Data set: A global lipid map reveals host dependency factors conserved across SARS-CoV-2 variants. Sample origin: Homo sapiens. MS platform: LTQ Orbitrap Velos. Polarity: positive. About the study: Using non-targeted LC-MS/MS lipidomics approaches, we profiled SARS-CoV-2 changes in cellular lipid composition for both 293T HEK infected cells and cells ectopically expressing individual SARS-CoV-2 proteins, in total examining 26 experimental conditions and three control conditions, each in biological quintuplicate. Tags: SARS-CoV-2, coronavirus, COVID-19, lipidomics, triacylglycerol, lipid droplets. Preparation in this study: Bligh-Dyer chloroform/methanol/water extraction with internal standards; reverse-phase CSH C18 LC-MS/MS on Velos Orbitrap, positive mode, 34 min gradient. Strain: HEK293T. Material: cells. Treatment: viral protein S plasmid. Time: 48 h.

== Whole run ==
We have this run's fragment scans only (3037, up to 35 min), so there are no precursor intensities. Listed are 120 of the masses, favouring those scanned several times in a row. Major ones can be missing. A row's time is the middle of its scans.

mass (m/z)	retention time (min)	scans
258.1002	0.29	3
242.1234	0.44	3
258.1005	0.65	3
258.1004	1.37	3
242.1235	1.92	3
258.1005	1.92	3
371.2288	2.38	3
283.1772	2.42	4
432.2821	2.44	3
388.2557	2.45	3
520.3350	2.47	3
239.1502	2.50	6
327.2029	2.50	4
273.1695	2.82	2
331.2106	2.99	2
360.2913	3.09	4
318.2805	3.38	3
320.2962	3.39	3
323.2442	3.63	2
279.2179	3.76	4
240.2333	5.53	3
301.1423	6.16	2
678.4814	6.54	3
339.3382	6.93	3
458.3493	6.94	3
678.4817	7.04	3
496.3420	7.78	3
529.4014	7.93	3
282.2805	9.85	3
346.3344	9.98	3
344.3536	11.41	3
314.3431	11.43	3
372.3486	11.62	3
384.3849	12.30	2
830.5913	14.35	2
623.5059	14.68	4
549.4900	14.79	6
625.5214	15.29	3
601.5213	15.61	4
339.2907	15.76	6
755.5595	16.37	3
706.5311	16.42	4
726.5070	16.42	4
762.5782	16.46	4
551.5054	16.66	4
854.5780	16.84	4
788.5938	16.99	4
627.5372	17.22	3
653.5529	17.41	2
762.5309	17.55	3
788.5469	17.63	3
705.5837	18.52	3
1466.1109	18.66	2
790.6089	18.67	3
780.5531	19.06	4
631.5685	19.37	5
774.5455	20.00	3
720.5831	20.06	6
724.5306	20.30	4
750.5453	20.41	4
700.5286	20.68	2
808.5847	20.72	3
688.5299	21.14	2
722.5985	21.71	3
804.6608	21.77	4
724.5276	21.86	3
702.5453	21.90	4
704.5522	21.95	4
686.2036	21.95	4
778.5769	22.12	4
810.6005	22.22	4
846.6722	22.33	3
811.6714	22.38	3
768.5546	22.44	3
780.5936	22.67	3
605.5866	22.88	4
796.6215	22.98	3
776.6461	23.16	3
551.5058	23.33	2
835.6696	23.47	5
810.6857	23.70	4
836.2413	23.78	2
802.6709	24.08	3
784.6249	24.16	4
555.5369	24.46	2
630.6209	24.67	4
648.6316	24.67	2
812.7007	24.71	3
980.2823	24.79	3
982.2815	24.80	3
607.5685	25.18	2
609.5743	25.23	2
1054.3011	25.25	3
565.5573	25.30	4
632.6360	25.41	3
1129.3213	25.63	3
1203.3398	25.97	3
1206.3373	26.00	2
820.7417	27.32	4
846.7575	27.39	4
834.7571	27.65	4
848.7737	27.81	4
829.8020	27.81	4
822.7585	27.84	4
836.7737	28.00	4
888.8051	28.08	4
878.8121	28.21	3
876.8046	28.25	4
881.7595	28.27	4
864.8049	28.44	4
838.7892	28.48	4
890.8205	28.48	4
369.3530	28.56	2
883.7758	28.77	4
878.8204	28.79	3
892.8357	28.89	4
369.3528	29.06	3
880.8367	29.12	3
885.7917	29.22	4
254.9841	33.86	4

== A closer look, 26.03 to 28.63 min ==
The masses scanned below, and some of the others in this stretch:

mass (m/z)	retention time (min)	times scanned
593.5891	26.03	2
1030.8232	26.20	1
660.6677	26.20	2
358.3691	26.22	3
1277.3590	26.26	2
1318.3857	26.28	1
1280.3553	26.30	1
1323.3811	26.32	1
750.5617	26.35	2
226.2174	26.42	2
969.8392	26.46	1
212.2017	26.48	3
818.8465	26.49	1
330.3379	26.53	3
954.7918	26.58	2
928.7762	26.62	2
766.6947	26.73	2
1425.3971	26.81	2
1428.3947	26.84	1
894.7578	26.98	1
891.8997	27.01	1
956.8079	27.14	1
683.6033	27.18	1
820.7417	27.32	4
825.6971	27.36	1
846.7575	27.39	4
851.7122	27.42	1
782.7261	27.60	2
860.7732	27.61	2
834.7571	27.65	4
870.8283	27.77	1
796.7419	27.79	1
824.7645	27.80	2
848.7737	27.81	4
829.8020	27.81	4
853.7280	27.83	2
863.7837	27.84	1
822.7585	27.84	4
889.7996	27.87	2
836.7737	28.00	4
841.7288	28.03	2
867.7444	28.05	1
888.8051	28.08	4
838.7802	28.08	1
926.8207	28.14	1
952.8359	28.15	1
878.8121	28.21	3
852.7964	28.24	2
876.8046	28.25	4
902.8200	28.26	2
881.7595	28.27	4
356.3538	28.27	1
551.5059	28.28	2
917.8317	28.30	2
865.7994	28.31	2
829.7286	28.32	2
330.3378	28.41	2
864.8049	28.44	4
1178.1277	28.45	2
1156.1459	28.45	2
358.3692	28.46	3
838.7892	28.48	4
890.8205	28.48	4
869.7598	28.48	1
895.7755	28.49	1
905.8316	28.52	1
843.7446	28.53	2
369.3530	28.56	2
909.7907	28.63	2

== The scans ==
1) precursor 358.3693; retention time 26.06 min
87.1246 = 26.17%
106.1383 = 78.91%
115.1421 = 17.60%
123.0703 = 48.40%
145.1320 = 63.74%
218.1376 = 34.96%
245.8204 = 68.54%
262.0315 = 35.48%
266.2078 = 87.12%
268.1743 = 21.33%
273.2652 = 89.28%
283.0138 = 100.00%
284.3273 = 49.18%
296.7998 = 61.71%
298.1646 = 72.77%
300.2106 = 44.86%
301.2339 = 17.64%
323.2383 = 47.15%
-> Best ion formula, uncertain: C22H48NO2+.

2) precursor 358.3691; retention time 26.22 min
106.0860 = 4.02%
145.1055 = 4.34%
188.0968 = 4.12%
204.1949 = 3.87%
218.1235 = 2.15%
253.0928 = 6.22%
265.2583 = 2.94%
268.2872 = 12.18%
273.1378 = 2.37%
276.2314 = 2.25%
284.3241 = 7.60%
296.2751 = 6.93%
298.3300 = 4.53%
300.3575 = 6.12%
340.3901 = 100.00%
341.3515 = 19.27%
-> Best ion formula, uncertain: C22H48NO2+. Much of the strong signal is not assigned to this ion.

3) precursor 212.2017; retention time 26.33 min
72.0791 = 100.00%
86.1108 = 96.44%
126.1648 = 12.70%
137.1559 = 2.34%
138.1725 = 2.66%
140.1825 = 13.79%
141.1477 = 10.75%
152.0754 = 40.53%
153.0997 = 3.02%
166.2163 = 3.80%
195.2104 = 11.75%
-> Best ion formula, uncertain: C13H26NO+. Much of the strong signal is not assigned to this ion.

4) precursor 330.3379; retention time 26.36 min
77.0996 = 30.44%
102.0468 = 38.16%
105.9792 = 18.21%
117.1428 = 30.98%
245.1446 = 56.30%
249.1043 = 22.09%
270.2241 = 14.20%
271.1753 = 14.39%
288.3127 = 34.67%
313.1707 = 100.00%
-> Best ion formula, uncertain: C20H44NO2+. Much of the strong signal is not assigned to this ion.

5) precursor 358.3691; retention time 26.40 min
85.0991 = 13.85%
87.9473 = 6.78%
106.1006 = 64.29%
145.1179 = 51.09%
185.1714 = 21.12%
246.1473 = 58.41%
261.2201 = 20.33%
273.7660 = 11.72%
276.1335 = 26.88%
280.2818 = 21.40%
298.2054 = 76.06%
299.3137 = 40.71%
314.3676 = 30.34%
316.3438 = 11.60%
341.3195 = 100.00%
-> Best ion formula, uncertain: C22H48NO2+.

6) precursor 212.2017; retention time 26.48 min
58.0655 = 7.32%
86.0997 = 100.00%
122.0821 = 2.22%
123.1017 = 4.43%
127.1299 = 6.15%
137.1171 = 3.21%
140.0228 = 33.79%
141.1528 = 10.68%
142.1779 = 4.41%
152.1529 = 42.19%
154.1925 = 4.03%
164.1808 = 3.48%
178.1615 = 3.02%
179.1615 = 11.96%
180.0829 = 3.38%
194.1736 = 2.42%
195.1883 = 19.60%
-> Best ion formula, uncertain: C13H26NO+. Much of the strong signal is not assigned to this ion.

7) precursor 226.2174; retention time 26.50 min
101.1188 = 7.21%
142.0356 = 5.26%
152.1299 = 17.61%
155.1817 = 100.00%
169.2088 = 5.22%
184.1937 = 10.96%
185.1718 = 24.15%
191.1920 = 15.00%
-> Composition C14H28NO+; not identified further. A better scan would help confirm this. Much of the strong signal is not assigned to this ion.

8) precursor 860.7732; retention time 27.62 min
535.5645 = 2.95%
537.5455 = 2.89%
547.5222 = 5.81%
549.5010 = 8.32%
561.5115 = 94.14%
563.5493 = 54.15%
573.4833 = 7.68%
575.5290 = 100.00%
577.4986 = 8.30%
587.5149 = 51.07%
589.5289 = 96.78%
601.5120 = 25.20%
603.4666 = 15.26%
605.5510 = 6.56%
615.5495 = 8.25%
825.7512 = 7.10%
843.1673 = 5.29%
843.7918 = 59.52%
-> Composition C54H102NO6+; not identified further.
Peak assignments: 605.5510 C39H73O4+; 575.5290 C37H69NO3+•; 561.5115 C33H69O6+

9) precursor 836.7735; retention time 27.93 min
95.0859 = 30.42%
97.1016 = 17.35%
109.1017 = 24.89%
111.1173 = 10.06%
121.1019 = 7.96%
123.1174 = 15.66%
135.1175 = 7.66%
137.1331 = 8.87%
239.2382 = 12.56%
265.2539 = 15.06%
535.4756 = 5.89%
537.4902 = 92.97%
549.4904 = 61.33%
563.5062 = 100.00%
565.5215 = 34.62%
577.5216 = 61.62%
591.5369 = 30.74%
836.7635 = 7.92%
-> Level 3: TG 49:1 | C52H98O6 | [M+NH4]+.
Peak assignments: 591.5369 C38H71O4+; 577.5216 C37H69O4+; 565.5215 C36H69O4+; 563.5062 C36H67O4+; 549.4904 C35H65O4+; 537.4902 C34H65O4+; 535.4756 C34H63O4+; 265.2539 C18H33O+; 239.2382 C16H31O+; 137.1331 C10H17+; 135.1175 C10H15+; 123.1174 C9H15+; 121.1019 C9H13+; 111.1173 C8H15+; 109.1017 C8H13+; 97.1016 C7H13+; 95.0859 C7H11+

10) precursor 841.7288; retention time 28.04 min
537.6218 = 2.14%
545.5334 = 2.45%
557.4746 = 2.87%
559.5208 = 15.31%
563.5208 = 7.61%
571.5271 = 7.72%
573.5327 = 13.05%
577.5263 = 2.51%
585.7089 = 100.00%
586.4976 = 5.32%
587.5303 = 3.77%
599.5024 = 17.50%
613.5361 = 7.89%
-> Appears at about the same time as scan 9, and together they fit one molecule, C52H98O6, as [M+NH4]+ there and [M+Na]+ here. The ion is then C52H98NaO6+.

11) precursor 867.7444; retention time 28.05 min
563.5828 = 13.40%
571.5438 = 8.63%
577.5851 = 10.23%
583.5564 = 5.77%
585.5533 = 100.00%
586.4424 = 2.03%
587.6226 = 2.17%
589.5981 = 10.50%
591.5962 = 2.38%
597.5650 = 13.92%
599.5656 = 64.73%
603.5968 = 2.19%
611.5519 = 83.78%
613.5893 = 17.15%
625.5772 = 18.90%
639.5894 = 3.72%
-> Composition C54H100NaO6+; not identified further. A better scan would help confirm this.

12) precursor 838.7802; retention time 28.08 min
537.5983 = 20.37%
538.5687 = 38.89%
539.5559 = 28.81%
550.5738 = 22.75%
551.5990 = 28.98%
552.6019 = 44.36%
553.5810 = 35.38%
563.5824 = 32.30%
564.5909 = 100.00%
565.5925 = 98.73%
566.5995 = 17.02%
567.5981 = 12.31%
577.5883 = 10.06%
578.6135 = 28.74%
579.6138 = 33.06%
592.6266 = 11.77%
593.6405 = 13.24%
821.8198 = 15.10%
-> Best ion formula, uncertain: C52H102NO6+. What was isolated is the M+2 isotope of that ion.

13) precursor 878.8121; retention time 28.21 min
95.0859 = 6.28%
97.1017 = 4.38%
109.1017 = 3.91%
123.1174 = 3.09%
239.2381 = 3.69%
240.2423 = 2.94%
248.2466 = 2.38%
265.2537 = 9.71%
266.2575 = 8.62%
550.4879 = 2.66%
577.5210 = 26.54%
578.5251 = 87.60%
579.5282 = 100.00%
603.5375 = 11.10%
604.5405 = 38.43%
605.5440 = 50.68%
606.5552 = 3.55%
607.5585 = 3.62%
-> Best ion formula, uncertain: C55H106NO6+. What was isolated is the M+2 isotope of that ion.

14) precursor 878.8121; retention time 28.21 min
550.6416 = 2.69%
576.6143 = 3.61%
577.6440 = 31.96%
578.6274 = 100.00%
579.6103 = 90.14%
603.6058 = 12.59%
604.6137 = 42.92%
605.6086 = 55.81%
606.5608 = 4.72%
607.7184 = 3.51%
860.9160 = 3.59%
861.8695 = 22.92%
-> Best ion formula, uncertain: C55H106NO6+. What was isolated is the M+2 isotope of that ion.

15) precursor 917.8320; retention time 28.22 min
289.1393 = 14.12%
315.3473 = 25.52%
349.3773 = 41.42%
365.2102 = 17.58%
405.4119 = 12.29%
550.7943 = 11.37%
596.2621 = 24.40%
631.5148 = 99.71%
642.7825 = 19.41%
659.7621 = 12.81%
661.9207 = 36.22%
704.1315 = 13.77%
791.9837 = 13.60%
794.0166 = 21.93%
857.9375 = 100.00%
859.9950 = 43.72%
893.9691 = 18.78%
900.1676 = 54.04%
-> Best ion formula, uncertain: C57H109N2O6+. This ion alone may not settle the call.

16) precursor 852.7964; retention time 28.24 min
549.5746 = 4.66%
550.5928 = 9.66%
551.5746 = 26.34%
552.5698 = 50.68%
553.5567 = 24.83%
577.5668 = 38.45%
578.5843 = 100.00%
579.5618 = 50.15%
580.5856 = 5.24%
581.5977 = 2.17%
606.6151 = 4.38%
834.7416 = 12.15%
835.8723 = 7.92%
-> Best ion formula, uncertain: C53H104NO6+. What was isolated is the M+2 isotope of that ion.

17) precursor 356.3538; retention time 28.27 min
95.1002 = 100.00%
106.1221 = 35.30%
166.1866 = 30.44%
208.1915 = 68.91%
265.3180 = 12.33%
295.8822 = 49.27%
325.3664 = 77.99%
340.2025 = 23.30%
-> Best ion formula, uncertain: C22H46NO2+.

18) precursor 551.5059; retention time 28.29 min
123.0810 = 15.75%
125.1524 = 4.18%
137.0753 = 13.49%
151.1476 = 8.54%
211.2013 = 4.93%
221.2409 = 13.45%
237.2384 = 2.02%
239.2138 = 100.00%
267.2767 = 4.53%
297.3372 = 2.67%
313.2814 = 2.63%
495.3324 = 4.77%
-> Composition C35H67O4+; not identified further. A better scan would help confirm this. Much of the strong signal is not assigned to this ion.

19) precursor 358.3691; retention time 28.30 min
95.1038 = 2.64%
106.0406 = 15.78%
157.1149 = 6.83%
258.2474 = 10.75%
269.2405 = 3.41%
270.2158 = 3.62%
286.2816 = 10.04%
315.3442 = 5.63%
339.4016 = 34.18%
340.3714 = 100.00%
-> Best ion formula, uncertain: C22H48NO2+. Much of the strong signal is not assigned to this ion.

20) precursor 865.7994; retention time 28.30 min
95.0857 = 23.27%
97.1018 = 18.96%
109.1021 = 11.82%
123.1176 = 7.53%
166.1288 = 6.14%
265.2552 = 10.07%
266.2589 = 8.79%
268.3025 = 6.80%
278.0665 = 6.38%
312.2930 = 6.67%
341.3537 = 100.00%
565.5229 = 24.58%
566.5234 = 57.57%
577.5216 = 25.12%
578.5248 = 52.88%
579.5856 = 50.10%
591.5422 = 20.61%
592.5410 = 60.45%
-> Best ion formula, uncertain: C53H105N2O6+. A better scan would help confirm this.
Peak assignments: 579.5856 C37H75N2O2+; 577.5216 C37H69O4+; 565.5229 C36H69O4+; 341.3537 C21H45N2O+; 123.1176 C9H15+; 109.1021 C8H13+; 97.1018 C7H13+; 95.0857 C7H11+

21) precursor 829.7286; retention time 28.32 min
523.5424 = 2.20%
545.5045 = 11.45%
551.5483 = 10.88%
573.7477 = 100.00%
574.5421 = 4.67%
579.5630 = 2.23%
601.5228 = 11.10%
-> Composition C51H98NaO6+; not identified further. A better scan would help confirm this. Much of the strong signal is not assigned to this ion.

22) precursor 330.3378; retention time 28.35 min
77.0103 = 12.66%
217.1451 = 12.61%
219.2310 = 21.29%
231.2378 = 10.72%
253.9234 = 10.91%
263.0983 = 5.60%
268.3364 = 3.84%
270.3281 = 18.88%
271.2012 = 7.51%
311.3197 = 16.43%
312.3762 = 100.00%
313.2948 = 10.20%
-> Best ion formula, uncertain: C20H44NO2+. Much of the strong signal is not assigned to this ion.

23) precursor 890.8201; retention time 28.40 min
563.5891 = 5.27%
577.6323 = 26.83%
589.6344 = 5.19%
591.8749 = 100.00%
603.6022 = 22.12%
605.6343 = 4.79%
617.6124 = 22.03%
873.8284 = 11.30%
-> Best ion formula, uncertain: C56H108NO6+. A better scan would help confirm this. Much of the strong signal is not assigned to this ion.

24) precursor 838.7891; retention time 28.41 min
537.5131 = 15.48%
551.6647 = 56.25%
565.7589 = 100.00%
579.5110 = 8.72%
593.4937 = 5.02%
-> Best ion formula, uncertain: C52H104NO6+.

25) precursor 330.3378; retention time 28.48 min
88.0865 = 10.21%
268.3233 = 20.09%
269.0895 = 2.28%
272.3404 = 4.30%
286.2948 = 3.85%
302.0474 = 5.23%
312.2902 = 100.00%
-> Best ion formula, uncertain: C20H44NO2+. Much of the strong signal is not assigned to this ion.

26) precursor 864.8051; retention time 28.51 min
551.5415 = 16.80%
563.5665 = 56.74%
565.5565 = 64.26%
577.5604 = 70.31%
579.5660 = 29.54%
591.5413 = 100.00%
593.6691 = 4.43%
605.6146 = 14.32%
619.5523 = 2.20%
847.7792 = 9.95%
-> Best ion formula, uncertain: C54H106NO6+.

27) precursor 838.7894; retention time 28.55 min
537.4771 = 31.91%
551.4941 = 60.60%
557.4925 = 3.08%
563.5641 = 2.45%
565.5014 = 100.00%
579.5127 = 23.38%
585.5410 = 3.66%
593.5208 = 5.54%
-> Composition C52H104NO6+; not identified further.

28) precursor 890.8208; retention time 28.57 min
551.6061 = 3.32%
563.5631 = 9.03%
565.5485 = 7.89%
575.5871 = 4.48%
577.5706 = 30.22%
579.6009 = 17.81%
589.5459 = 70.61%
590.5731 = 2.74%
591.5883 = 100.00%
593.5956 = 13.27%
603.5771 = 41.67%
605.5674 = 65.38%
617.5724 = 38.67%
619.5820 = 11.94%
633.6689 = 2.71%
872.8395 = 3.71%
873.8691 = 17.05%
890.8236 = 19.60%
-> Best ion formula, uncertain: C56H108NO6+.

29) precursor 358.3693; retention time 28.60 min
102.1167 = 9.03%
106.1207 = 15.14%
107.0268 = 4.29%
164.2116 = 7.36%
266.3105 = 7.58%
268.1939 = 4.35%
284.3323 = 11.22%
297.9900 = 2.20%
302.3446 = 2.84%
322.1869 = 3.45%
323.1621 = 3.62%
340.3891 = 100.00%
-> Best ion formula, uncertain: C22H48NO2+.

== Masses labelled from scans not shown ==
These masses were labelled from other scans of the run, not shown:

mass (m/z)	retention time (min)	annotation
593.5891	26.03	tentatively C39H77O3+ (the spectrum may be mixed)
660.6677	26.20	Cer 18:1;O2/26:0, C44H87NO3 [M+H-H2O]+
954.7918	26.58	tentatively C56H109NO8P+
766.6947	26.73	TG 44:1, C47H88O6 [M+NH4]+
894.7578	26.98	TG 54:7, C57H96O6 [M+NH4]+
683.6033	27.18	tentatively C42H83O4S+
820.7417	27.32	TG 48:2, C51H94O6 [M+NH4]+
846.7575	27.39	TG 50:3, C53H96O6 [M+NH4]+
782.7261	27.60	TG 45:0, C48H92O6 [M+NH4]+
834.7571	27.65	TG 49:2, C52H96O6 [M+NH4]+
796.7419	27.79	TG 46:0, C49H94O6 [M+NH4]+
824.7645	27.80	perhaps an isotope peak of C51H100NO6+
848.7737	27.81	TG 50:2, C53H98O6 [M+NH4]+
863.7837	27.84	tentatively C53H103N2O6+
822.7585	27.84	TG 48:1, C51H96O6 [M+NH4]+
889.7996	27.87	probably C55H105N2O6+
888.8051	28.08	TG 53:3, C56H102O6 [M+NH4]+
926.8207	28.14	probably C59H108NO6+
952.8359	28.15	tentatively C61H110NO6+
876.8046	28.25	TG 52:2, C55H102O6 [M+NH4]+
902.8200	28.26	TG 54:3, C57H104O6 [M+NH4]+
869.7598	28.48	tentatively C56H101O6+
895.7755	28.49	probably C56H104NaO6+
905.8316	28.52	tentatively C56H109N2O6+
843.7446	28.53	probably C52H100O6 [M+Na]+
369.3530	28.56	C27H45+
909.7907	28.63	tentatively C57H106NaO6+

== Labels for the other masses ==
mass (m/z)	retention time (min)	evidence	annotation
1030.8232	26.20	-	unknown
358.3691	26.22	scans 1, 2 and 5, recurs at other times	tentatively C22H48NO2+ (perhaps background, or a peak's tail)
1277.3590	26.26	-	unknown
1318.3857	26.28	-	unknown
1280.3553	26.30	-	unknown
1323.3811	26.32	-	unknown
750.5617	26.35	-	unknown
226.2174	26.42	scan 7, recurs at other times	probably C14H28NO+ (the spectrum may be mixed) (perhaps background, or a peak's tail)
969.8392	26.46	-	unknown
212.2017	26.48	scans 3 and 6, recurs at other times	tentatively C13H26NO+ (the spectrum may be mixed) (perhaps background, or a peak's tail)
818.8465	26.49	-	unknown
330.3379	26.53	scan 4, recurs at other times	tentatively C20H44NO2+ (the spectrum may be mixed) (perhaps background, or a peak's tail)
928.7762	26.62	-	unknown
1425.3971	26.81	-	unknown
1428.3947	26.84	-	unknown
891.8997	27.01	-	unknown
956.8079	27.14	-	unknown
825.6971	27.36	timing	probably [M+Na]+ of the molecule that gives 820.7417 (TG 48:2)
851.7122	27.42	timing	probably [M+Na]+ of the molecule that gives 846.7575 (TG 50:3)
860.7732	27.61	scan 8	C54H102NO6+
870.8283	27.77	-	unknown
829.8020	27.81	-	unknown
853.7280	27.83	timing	probably [M+Na]+ of the molecule that gives 848.7737 (TG 50:2)
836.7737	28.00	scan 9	TG 49:1, C52H98O6 [M+NH4]+
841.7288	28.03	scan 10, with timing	probably [M+Na]+ of the molecule that gives 836.7737 (TG 49:1)
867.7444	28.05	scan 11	probably C54H100NaO6+
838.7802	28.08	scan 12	perhaps an isotope peak of C52H102NO6+
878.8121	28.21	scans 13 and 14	perhaps an isotope peak of C55H106NO6+
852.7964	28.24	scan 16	perhaps an isotope peak of C53H104NO6+
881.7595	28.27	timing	probably [M+Na]+ of the molecule that gives 876.8046 (TG 52:2)
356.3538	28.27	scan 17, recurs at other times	tentatively C22H46NO2+ (perhaps background, or a peak's tail)
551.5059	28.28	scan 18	probably C35H67O4+ (the spectrum may be mixed)
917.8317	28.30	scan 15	tentatively C57H109N2O6+
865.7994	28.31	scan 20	tentatively C53H105N2O6+
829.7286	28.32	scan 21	probably C51H98NaO6+ (the spectrum may be mixed)
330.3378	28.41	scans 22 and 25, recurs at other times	tentatively C20H44NO2+ (the spectrum may be mixed) (perhaps background, or a peak's tail)
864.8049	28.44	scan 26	tentatively C54H106NO6+
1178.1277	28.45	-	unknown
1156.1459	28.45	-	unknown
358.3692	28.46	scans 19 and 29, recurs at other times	tentatively C22H48NO2+ (the spectrum may be mixed) (perhaps background, or a peak's tail)
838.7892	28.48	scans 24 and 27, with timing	probably [M+NH4]+ of the molecule that gives 843.7446 (C52H100O6)
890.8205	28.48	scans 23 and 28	tentatively C56H108NO6+ (the spectrum may be mixed)

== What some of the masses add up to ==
- At 27.32 min, 2 masses probably come from one molecule, TG 48:2 (C51H94O6): 820.7417 [M+NH4]+ and 825.6971 [M+Na]+.
- At 27.39 min, 2 masses probably come from one molecule, TG 50:3 (C53H96O6): 846.7575 [M+NH4]+ and 851.7122 [M+Na]+.
- At 27.81 min, 2 masses probably come from one molecule, TG 50:2 (C53H98O6): 848.7737 [M+NH4]+ and 853.7280 [M+Na]+.
- At 28.00 min, 2 masses probably come from one molecule, TG 49:1 (C52H98O6): 836.7737 [M+NH4]+ and 841.7288 [M+Na]+.
- At 28.25 min, 2 masses probably come from one molecule, TG 52:2 (C55H102O6): 876.8046 [M+NH4]+ and 881.7595 [M+Na]+.
- At 28.53 min, 2 masses probably come from one molecule, C52H100O6: 843.7446 [M+Na]+ and 838.7892 [M+NH4]+.